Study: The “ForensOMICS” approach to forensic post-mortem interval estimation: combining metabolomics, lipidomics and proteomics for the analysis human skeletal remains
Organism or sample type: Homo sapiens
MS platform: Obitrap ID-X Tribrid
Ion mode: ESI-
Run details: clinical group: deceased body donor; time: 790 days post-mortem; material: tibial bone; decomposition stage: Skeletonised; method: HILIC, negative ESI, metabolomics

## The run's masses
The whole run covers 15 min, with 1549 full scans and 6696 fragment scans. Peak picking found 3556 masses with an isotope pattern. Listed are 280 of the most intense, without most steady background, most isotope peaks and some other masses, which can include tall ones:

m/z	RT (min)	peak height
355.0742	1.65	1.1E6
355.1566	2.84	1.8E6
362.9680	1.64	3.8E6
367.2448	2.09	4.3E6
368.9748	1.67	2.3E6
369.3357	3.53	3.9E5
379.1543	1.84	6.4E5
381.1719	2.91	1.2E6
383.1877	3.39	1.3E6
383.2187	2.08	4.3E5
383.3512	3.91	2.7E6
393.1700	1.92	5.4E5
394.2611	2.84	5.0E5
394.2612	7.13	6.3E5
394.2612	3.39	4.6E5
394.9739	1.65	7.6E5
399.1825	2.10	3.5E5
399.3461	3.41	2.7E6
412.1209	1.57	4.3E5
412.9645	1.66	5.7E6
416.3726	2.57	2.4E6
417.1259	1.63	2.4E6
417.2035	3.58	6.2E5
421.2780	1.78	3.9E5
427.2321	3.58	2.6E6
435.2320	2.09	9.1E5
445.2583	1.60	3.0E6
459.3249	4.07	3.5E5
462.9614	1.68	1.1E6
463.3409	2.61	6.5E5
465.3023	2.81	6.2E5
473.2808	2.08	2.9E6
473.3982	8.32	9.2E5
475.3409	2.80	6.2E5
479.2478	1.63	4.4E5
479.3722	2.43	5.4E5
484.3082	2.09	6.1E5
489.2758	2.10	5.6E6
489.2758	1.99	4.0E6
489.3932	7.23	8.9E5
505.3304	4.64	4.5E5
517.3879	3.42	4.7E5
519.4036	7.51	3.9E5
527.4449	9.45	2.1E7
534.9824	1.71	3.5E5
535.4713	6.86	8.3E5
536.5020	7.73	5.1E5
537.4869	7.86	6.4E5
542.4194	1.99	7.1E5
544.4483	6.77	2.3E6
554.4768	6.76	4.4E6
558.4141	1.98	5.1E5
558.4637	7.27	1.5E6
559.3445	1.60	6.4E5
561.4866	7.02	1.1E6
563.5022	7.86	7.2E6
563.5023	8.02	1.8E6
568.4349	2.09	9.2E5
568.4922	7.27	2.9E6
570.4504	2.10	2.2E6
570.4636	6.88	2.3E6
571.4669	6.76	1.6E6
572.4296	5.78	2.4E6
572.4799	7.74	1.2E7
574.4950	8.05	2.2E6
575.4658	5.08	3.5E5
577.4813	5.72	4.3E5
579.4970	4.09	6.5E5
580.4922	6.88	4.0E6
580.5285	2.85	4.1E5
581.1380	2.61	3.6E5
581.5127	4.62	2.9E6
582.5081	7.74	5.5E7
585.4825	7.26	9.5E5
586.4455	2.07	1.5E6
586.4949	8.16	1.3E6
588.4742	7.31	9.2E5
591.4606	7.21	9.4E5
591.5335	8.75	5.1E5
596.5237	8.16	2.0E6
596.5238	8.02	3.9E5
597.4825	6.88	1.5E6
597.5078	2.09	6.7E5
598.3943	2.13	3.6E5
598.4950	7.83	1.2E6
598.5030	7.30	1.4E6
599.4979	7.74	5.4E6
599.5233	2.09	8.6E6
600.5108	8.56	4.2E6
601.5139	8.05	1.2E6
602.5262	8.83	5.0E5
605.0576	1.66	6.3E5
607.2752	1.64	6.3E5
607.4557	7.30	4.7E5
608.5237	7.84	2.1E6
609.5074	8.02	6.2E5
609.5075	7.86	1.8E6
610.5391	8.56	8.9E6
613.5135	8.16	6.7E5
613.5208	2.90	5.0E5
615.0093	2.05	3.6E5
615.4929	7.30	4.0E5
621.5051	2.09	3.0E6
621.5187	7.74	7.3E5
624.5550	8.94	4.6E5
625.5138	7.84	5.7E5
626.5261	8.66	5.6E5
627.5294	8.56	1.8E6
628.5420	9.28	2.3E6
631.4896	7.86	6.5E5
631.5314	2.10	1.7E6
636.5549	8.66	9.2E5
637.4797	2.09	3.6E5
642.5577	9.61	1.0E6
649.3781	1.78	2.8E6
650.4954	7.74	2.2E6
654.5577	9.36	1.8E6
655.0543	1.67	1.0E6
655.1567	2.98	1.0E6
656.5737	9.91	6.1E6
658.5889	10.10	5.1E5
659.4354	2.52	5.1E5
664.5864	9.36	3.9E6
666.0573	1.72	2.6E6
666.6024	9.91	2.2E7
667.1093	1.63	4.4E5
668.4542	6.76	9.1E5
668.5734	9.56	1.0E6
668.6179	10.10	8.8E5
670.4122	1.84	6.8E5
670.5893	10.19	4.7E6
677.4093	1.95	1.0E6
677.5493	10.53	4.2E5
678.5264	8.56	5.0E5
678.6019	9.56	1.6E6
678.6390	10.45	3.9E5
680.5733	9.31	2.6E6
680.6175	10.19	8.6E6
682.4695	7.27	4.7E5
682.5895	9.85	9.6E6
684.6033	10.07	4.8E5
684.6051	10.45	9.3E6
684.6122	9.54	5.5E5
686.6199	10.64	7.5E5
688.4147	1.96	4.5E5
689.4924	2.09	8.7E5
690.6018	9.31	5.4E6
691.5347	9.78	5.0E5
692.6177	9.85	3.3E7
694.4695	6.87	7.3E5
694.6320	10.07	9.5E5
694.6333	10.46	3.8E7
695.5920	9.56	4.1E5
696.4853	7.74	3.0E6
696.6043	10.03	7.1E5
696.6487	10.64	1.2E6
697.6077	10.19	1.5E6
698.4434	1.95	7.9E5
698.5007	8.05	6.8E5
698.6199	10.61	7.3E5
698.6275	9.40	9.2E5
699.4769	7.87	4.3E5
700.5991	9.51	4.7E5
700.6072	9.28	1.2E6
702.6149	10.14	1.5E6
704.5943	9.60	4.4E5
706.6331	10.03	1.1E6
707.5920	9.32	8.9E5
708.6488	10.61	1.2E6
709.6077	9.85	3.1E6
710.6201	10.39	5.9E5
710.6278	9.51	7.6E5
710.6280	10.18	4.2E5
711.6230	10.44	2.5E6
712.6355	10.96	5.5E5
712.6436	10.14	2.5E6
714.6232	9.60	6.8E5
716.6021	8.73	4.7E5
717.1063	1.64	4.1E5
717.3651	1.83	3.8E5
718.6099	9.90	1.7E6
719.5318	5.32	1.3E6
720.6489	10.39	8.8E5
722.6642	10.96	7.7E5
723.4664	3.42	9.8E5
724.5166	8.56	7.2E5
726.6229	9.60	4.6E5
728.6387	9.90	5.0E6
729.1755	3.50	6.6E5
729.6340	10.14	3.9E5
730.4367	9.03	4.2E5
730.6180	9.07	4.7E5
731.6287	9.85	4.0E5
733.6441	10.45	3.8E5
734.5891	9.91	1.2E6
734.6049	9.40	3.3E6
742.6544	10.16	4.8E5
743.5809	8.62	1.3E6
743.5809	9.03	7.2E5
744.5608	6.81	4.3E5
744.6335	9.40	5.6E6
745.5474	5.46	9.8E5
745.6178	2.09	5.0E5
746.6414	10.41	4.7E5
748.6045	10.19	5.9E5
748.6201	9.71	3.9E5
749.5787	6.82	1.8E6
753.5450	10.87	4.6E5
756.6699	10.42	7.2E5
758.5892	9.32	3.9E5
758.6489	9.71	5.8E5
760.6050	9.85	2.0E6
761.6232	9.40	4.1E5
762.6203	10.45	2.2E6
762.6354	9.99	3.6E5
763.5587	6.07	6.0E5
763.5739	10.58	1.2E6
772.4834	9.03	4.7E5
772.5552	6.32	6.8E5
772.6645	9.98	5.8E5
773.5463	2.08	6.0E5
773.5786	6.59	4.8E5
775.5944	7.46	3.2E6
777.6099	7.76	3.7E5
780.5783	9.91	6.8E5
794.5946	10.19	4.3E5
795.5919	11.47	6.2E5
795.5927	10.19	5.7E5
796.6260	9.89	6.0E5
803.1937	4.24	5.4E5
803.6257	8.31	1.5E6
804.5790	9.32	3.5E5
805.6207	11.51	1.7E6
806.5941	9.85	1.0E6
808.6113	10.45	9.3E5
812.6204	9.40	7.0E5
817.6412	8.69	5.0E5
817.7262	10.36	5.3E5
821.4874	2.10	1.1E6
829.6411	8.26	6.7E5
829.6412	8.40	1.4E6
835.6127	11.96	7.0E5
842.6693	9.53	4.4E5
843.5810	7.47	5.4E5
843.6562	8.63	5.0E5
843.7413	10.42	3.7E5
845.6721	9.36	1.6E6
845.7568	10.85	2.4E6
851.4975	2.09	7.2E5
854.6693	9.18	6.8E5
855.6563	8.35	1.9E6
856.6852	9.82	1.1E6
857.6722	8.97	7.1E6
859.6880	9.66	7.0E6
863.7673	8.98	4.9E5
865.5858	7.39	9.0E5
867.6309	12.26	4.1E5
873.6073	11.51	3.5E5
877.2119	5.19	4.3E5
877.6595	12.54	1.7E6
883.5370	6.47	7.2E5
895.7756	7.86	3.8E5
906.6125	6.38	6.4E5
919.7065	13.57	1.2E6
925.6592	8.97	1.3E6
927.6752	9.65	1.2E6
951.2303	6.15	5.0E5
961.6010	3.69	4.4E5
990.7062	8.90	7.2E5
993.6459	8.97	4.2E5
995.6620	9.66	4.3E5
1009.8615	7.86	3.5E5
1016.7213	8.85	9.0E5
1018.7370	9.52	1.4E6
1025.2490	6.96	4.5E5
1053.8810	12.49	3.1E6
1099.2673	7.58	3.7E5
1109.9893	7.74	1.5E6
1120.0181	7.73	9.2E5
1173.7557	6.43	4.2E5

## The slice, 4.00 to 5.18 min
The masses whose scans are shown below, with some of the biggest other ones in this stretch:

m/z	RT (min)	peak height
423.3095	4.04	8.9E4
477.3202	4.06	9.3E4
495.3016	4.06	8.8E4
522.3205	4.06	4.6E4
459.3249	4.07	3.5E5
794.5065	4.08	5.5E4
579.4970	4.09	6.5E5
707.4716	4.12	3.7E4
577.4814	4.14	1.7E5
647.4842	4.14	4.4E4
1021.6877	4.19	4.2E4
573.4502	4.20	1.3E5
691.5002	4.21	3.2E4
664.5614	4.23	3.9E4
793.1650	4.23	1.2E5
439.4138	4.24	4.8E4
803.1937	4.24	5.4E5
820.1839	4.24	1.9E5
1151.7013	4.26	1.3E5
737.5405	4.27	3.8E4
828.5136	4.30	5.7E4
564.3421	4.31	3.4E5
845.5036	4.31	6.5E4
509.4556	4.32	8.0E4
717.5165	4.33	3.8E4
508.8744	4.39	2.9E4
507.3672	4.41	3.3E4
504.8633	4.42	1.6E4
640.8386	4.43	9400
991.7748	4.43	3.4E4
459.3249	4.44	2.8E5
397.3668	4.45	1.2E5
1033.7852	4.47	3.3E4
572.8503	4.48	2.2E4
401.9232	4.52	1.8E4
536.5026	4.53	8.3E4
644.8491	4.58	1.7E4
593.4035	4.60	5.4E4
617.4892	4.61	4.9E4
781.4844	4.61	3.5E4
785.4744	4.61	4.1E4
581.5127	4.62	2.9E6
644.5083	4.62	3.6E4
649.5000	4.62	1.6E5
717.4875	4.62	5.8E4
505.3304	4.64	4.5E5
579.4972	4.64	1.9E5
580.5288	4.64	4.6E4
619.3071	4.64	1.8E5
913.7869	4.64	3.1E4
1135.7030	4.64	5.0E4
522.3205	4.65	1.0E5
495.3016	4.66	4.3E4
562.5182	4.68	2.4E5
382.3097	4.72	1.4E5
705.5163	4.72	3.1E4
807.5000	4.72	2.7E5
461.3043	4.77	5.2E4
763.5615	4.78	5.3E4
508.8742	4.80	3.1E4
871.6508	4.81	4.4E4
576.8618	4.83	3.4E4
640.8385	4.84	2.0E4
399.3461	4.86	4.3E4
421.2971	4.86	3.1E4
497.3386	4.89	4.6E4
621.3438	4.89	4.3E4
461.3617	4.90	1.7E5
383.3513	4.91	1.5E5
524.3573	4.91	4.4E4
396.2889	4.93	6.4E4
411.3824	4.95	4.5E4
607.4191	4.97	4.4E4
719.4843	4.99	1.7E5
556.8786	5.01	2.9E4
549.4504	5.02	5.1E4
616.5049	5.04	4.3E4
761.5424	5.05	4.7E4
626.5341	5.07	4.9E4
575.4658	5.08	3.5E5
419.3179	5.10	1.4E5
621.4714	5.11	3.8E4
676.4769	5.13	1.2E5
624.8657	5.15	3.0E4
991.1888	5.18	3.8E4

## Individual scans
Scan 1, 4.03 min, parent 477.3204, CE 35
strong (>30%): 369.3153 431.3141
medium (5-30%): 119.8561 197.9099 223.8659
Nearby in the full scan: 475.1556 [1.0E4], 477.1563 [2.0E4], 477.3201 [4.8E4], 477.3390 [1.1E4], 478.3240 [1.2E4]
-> Ion formula probably C28H45O6-. Estimated probability 0.89.
Peak assignments:
- 369.3153 C26H41O-
- 431.3141 C27H43O4- loss of CH2O2

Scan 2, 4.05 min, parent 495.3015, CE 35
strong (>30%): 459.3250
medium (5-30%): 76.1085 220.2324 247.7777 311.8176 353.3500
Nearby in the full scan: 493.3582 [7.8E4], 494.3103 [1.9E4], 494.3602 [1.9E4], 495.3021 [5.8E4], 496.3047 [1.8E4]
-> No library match. Tentative formulas, best first: C32H44ClO2- 0.09. Mass differences fit HCl to 459.3250.

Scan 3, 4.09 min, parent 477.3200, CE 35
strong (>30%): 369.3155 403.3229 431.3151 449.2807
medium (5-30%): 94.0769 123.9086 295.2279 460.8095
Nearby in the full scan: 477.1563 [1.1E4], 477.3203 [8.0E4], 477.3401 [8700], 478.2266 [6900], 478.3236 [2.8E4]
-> The ion is C28H45O6-. Estimated probability 0.99.
Peak assignments:
- 295.2279 C18H31O3-
- 369.3155 C26H41O-
- 403.3229 C26H43O3- loss of C2H2O3
- 431.3151 C27H43O4- loss of CH2O2

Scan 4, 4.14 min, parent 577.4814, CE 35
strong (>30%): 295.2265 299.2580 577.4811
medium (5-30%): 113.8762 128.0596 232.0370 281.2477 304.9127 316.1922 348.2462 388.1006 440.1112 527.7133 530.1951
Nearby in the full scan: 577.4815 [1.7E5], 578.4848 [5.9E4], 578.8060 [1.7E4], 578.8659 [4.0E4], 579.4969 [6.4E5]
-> Likely formula C36H66O5 ([M-H]-, ion C36H65O5-). A better scan would help confirm this. Estimated probability 0.92.
Peak assignments:
- 281.2477 C18H33O2-
- 295.2265 C18H31O3-
- 299.2580 C18H35O3-
- 577.4811 precursor

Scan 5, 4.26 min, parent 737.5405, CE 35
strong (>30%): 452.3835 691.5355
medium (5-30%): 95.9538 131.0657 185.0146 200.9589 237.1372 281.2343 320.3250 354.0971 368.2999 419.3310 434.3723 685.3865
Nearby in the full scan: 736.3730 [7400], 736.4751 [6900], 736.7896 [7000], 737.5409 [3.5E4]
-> The ion is C40H73N4O8-. A better scan would help confirm this. Estimated probability 0.91.
Peak assignments:
- 237.1372 C16H17N2-
- 281.2343 C15H29N4O-
- 354.0971 C19H16NO6-
- 434.3723 C26H48N3O2-
- 691.5355 C39H71N4O6- loss of CH2O2

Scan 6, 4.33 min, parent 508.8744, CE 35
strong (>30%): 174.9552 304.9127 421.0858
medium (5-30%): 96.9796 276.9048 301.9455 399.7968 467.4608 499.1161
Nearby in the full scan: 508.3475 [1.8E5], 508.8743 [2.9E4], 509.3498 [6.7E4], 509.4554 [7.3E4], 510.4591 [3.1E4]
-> Reads as inorganic or metal-containing ion. Estimated probability 0.65. The spectrum may be mixed.

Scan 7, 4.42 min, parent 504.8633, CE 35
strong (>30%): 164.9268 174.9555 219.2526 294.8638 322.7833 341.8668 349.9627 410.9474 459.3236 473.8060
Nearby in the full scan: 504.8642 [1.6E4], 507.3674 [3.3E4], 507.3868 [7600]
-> Reads as inorganic or metal-containing ion. Estimated probability 0.65.

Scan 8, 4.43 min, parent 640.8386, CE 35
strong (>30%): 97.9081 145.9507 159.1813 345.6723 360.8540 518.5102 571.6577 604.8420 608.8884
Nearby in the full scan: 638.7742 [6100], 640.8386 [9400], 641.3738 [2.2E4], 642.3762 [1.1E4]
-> Reads as inorganic or metal-containing ion. Estimated probability 0.65. The spectrum may be mixed.

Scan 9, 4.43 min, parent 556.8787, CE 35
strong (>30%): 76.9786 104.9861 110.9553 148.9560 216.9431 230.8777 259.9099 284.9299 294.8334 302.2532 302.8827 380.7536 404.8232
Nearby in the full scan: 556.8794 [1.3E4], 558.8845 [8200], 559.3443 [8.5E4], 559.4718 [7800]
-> Reads as inorganic or metal-containing ion. Estimated probability 0.65.

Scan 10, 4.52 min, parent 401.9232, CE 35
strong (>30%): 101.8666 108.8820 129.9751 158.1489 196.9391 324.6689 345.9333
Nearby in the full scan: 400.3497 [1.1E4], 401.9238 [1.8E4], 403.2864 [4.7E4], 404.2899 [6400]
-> Reads as inorganic or metal-containing ion. Estimated probability 0.65.

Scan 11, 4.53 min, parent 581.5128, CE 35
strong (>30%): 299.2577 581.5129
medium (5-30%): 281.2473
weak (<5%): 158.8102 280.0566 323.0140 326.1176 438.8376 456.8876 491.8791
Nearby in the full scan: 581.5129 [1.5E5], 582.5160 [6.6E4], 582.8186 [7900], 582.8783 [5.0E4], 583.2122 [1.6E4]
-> Likely formula C36H70O5 ([M-H]-, ion C36H69O5-). Estimated probability 0.94.
Chance of each structure for C36H70O5 [M-H]-:
- 12-(12-hydroxyoctadecanoyloxy)octadecanoic acid, CCCCCCC(O)CCCCCCCCCCC(=O)OC(CCCCCC)CCCCCCCCCCC(=O)O (0.29)
- 12-(7-hydroxyoctadecanoyloxy)octadecanoic acid, CCCCCCCCCCCC(O)CCCCCC(=O)OC(CCCCCC)CCCCCCCCCCC(=O)O (0.27)
- 2-(12-hydroxyoctadecanoyloxy)octadecanoic acid, CCCCCCCCCCCCCCCCC(OC(=O)CCCCCCCCCCC(O)CCCCCC)C(=O)O (0.12)
- 4-(12-hydroxyoctadecanoyloxy)octadecanoic acid, CCCCCCCCCCCCCCC(CCC(=O)O)OC(=O)CCCCCCCCCCC(O)CCCCCC (0.12)
- 2-(18-hydroxyoctadecanoyloxy)octadecanoic acid, CCCCCCCCCCCCCCCCC(OC(=O)CCCCCCCCCCCCCCCCCO)C(=O)O (0.04)
- not listed (0.16)
Peak assignments:
- 281.2473 C18H33O2-
- 299.2577 C18H35O3-
- 581.5129 precursor

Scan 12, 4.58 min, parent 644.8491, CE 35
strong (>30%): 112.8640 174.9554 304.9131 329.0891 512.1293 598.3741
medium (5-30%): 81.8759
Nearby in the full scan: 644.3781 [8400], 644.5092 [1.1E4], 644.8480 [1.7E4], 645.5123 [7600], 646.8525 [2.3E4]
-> Reads as inorganic or metal-containing ion. Estimated probability 0.65. The spectrum may be mixed.

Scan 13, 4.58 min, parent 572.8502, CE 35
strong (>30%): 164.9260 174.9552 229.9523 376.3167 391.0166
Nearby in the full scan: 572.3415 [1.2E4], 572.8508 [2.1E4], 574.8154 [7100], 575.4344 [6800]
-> Reads as inorganic or metal-containing ion. Estimated probability 0.65.

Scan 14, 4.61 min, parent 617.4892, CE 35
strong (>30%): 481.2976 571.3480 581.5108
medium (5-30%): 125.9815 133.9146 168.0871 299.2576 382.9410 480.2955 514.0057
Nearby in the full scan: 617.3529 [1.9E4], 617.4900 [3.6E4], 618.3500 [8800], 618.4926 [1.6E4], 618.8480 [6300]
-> Appears at about the same time as scan 11, and the two masses fit one molecule, C36H70O5, as [M-H]- there and [M+Cl]- here. So this ion is probably C36H70ClO5-.

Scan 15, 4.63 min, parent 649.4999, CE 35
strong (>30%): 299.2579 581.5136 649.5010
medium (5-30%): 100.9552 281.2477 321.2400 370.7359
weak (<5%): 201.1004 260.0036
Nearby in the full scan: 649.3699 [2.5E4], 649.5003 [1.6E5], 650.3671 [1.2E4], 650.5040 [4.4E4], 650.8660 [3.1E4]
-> Comes out with scan 11, and together they fit one molecule, C36H70O5, as [M-H]- there and [M-H+HCOONa]- here. That would make the ion C37H70NaO7-.
Peak assignments:
- 299.2579 C18H35O3-
- 649.5010 precursor

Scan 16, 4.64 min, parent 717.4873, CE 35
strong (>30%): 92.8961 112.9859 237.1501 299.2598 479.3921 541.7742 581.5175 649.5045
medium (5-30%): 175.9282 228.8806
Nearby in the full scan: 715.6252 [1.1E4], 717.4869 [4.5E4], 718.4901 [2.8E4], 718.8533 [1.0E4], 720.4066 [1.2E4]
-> Ion formula probably C40H68F3O7-. This ion alone may not settle the call. Estimated probability 0.53.
Peak assignments:
- 112.9859 C2F3O2-
- 299.2598 C18H35O3-

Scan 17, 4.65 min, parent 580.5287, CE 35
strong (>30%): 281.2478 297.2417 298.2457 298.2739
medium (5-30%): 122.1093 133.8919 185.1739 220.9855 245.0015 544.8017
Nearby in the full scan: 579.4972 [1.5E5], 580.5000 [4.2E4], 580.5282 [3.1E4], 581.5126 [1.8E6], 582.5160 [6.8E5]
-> Ion formula probably C36H70NO4-. This ion alone may not settle the call. Estimated probability 0.62. The spectrum may be mixed.
Peak assignments:
- 281.2478 C18H33O2-
- 297.2417 C18H33O3-
- 298.2739 C18H36NO2-

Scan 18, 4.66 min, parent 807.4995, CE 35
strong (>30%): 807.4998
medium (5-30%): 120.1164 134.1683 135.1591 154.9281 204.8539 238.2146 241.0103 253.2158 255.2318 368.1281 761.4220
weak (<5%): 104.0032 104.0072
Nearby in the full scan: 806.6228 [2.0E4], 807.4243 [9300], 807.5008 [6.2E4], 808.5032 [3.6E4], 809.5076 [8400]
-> Level 3: PI 16:0_16:1 | C41H77O13P | [M-H]-.
Peak assignments:
- 241.0103 C6H10O8P-
- 253.2158 C16H29O2-
- 255.2318 C16H31O2-
- 807.4998 precursor

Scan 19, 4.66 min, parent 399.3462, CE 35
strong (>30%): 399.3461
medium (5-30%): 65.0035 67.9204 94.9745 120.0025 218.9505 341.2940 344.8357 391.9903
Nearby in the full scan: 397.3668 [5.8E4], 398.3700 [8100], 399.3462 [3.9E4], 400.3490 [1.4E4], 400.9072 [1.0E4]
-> Ion formula probably C24H47O4-. A better scan would help confirm this. Some main peaks are unassigned, so the spectrum may be mixed.

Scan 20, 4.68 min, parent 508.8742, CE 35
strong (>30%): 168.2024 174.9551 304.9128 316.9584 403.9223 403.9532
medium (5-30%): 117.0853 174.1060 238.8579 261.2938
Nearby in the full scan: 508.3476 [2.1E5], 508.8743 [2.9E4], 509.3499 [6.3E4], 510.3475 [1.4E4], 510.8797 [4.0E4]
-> Reads as inorganic or metal-containing ion. Estimated probability 0.65. The spectrum may be mixed.

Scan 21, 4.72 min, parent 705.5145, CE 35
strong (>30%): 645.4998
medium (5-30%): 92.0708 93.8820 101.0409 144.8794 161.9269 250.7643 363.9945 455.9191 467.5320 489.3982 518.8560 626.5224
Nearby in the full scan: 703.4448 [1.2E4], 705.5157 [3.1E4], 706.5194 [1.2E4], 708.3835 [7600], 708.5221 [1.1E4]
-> Ion formula probably C37H74N2O8P-. A better scan would help confirm this.

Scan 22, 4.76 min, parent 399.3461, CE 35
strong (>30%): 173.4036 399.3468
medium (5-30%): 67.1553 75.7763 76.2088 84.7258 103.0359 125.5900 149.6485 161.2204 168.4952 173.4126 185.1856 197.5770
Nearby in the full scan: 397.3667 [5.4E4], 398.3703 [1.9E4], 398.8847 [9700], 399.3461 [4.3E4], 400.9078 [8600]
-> Ion formula probably C24H47O4-. A better scan would help confirm this. Some main peaks are unassigned, so the spectrum may be mixed.

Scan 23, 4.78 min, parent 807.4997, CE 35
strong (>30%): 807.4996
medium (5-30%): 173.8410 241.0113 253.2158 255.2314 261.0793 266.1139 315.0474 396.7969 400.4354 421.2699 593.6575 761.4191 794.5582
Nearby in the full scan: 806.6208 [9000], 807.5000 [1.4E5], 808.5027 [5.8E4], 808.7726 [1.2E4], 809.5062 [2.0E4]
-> The fragments point to phosphatidylinositol: PI 16:0_16:1, C41H77O13P, [M-H]-. Chain lengths come from the fragments; sn-positions and double-bond positions are open.
Peak assignments:
- 253.2158 C16H29O2-
- 255.2314 C16H31O2-
- 261.0793 C7H17O10-
- 807.4996 precursor

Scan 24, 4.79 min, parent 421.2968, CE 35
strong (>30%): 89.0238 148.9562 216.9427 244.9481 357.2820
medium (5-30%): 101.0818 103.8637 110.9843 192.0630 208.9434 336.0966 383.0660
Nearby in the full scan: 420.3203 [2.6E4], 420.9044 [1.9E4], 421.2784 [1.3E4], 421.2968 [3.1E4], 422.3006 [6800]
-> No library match. No confident formula. Mass differences fit CH2O2 + H2O to 357.2820. The spectrum may be mixed.

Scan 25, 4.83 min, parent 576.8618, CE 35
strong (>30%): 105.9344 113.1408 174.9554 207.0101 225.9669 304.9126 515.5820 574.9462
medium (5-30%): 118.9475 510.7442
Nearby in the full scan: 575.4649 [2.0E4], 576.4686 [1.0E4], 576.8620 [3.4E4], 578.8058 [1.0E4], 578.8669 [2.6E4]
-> Reads as inorganic or metal-containing ion. Estimated probability 0.65.

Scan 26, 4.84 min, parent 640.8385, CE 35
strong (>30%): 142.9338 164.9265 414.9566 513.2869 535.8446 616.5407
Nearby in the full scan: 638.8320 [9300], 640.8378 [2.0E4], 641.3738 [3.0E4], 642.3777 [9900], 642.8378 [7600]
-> Reads as inorganic or metal-containing ion. Estimated probability 0.65. The spectrum may be mixed.

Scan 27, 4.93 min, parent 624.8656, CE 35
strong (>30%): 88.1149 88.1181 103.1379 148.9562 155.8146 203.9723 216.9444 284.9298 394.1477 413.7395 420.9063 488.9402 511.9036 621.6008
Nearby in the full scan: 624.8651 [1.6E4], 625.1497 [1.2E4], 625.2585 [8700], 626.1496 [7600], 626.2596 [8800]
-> Reads as inorganic or metal-containing ion. Estimated probability 0.65. The spectrum may be mixed.

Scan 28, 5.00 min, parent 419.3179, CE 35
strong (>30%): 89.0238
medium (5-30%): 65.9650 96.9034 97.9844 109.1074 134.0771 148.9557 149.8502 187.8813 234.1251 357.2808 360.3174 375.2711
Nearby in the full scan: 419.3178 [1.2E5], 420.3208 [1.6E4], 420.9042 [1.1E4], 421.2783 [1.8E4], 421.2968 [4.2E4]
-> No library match. Tentative formulas, best first: C26H43O4- 0.14.

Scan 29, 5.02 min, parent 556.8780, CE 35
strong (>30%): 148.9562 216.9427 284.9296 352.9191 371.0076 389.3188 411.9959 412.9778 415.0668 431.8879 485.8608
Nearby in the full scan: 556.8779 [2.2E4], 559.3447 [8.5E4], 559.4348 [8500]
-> Reads as inorganic or metal-containing ion. Estimated probability 0.65.

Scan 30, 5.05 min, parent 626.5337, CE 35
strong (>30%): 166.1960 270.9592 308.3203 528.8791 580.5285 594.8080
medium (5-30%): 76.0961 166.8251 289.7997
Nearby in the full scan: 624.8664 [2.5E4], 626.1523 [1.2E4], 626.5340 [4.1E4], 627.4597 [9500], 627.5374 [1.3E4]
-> Ion formula probably C37H72NO6-. Some main peaks are unassigned, so the spectrum may be mixed.

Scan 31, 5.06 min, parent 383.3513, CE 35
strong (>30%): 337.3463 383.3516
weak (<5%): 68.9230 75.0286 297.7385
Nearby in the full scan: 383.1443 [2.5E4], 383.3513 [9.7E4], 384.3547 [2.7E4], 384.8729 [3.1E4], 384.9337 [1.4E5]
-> The ion is C24H47O3-. Estimated probability 0.90. Likely class: Fatty Acyls.
Peak assignments:
- 337.3463 C23H45O- loss of CH2O2
- 383.3516 precursor

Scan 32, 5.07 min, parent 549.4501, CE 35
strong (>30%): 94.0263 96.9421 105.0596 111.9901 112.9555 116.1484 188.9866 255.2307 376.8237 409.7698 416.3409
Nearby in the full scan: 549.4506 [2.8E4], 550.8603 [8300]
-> The ion is C34H61O5-. A better scan would help confirm this. Some main peaks are unassigned, so the spectrum may be mixed.

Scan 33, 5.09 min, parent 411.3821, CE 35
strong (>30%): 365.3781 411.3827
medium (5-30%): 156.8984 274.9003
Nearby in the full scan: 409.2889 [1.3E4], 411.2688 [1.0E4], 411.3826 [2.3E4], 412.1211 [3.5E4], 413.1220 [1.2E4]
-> The ion is C26H51O3-. Estimated probability 0.90.
Peak assignments:
- 365.3781 C25H49O- loss of CH2O2
- 411.3827 precursor

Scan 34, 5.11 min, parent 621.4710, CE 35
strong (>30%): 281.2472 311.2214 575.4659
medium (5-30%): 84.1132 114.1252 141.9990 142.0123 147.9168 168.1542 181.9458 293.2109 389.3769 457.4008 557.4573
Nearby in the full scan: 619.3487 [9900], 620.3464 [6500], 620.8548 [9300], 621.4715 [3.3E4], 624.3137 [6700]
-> Ion formula probably C37H65O7-. Estimated probability 0.85.
Peak assignments:
- 281.2472 C18H33O2-
- 293.2109 C18H29O3-
- 311.2214 C18H31O4-
- 389.3769 C27H49O-
- 457.4008 C31H53O2-
- 557.4573 C36H61O4- loss of CH2O2 + H2O
- 575.4659 C36H63O5- loss of CH2O2

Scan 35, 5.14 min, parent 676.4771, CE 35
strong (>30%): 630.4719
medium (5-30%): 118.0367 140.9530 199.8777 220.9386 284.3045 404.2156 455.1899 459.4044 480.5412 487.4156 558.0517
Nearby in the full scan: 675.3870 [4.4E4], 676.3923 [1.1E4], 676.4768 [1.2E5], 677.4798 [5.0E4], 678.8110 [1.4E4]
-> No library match. Tentative formulas, best first: C31H72N3O8P2- 0.11. Mass differences fit CH2O2 to 630.4719.

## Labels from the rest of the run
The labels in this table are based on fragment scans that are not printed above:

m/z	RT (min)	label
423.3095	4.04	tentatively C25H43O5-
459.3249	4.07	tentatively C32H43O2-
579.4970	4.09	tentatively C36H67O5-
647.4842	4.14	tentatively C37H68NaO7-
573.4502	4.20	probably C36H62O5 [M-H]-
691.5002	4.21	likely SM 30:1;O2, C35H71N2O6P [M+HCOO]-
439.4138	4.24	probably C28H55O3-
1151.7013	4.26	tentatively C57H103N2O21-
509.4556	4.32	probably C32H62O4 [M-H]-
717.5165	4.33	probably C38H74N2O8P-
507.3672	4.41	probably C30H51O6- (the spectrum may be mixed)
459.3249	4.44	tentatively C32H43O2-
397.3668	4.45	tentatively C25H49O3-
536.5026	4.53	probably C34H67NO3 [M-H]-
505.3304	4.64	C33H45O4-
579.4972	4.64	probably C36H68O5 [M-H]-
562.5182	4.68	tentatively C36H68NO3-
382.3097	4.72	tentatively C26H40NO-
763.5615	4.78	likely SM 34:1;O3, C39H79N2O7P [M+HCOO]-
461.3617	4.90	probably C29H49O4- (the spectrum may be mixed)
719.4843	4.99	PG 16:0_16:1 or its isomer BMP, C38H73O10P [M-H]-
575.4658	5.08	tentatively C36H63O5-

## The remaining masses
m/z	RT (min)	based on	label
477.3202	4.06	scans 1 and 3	tentatively C28H45O6-
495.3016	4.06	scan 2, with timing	probably [M+Cl]- of the molecule that gives 459.3249 (tentatively C32H44O2)
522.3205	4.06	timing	probably [M+NO3]- of the molecule that gives 459.3249 (tentatively C32H44O2)
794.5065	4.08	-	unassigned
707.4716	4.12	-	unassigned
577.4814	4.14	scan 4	probably C36H66O5 [M-H]-
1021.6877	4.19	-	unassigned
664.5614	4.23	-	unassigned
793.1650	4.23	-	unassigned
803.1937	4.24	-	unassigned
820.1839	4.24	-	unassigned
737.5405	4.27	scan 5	probably C40H73N4O8-
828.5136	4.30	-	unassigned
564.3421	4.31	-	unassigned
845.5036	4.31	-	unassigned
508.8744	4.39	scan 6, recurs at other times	probably an inorganic or metal-containing ion (perhaps background, or a peak's tail)
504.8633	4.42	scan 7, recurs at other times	probably an inorganic or metal-containing ion (perhaps background, or a peak's tail)
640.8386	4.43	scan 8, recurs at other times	probably an inorganic or metal-containing ion (perhaps background, or a peak's tail)
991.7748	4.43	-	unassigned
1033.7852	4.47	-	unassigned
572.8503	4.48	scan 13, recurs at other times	probably an inorganic or metal-containing ion (perhaps background, or a peak's tail)
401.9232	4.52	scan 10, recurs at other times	probably an inorganic or metal-containing ion (perhaps background, or a peak's tail)
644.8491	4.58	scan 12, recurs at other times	probably an inorganic or metal-containing ion (perhaps background, or a peak's tail)
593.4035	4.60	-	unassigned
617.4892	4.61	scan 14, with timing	probably [M+Cl]- of the molecule that gives 581.5127 (C36H70O5)
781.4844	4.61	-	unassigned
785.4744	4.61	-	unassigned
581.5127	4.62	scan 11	probably C36H70O5 [M-H]-
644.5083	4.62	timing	probably [M+NO3]- of the molecule that gives 581.5127 (C36H70O5)
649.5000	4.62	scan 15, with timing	probably [M-H+HCOONa]- of the molecule that gives 581.5127 (C36H70O5)
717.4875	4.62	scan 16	tentatively C40H68F3O7-
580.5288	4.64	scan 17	tentatively C36H70NO4- (the spectrum may be mixed)
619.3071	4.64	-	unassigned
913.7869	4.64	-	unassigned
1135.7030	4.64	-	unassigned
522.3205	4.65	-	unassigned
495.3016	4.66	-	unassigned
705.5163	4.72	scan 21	tentatively C37H74N2O8P-
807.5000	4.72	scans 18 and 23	PI 16:0_16:1, C41H77O13P [M-H]-
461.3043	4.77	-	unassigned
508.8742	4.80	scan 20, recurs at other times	probably an inorganic or metal-containing ion (perhaps background, or a peak's tail)
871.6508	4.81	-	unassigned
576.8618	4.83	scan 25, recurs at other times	probably an inorganic or metal-containing ion (perhaps background, or a peak's tail)
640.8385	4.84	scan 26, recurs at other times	probably an inorganic or metal-containing ion (perhaps background, or a peak's tail)
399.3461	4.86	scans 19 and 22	tentatively C24H47O4- (the spectrum may be mixed)
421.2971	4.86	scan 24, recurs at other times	unassigned (perhaps background, or a peak's tail)
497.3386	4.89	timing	probably [M+Cl]- of the molecule that gives 461.3617 (C29H50O4)
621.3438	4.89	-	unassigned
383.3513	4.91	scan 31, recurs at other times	C24H47O3- (perhaps background, or a peak's tail)
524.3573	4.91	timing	probably [M+NO3]- of the molecule that gives 461.3617 (C29H50O4)
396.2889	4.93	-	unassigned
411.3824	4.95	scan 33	C26H51O3-
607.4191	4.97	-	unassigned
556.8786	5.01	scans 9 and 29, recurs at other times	probably an inorganic or metal-containing ion (perhaps background, or a peak's tail)
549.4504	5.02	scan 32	probably C34H61O5- (the spectrum may be mixed)
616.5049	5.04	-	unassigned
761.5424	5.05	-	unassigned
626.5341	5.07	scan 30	tentatively C37H72NO6- (the spectrum may be mixed)
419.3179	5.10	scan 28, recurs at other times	unassigned (perhaps background, or a peak's tail)
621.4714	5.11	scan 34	tentatively C37H65O7-
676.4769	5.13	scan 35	unassigned
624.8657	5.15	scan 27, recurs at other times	probably an inorganic or metal-containing ion (perhaps background, or a peak's tail)
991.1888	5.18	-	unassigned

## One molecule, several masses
- At 4.07 min, 3 masses probably come from one molecule, C32H44O2: 459.3249 [M-H]-, 495.3016 [M+Cl]- and 522.3205 [M+NO3]-.
- At 4.62 min, 4 masses probably come from one molecule, C36H70O5: 581.5127 [M-H]-, 617.4892 [M+Cl]-, 644.5083 [M+NO3]- and 649.5000 [M-H+HCOONa]-.
- At 4.90 min, 3 masses probably come from one molecule, C29H50O4: 461.3617 [M-H]-, 497.3386 [M+Cl]- and 524.3573 [M+NO3]-.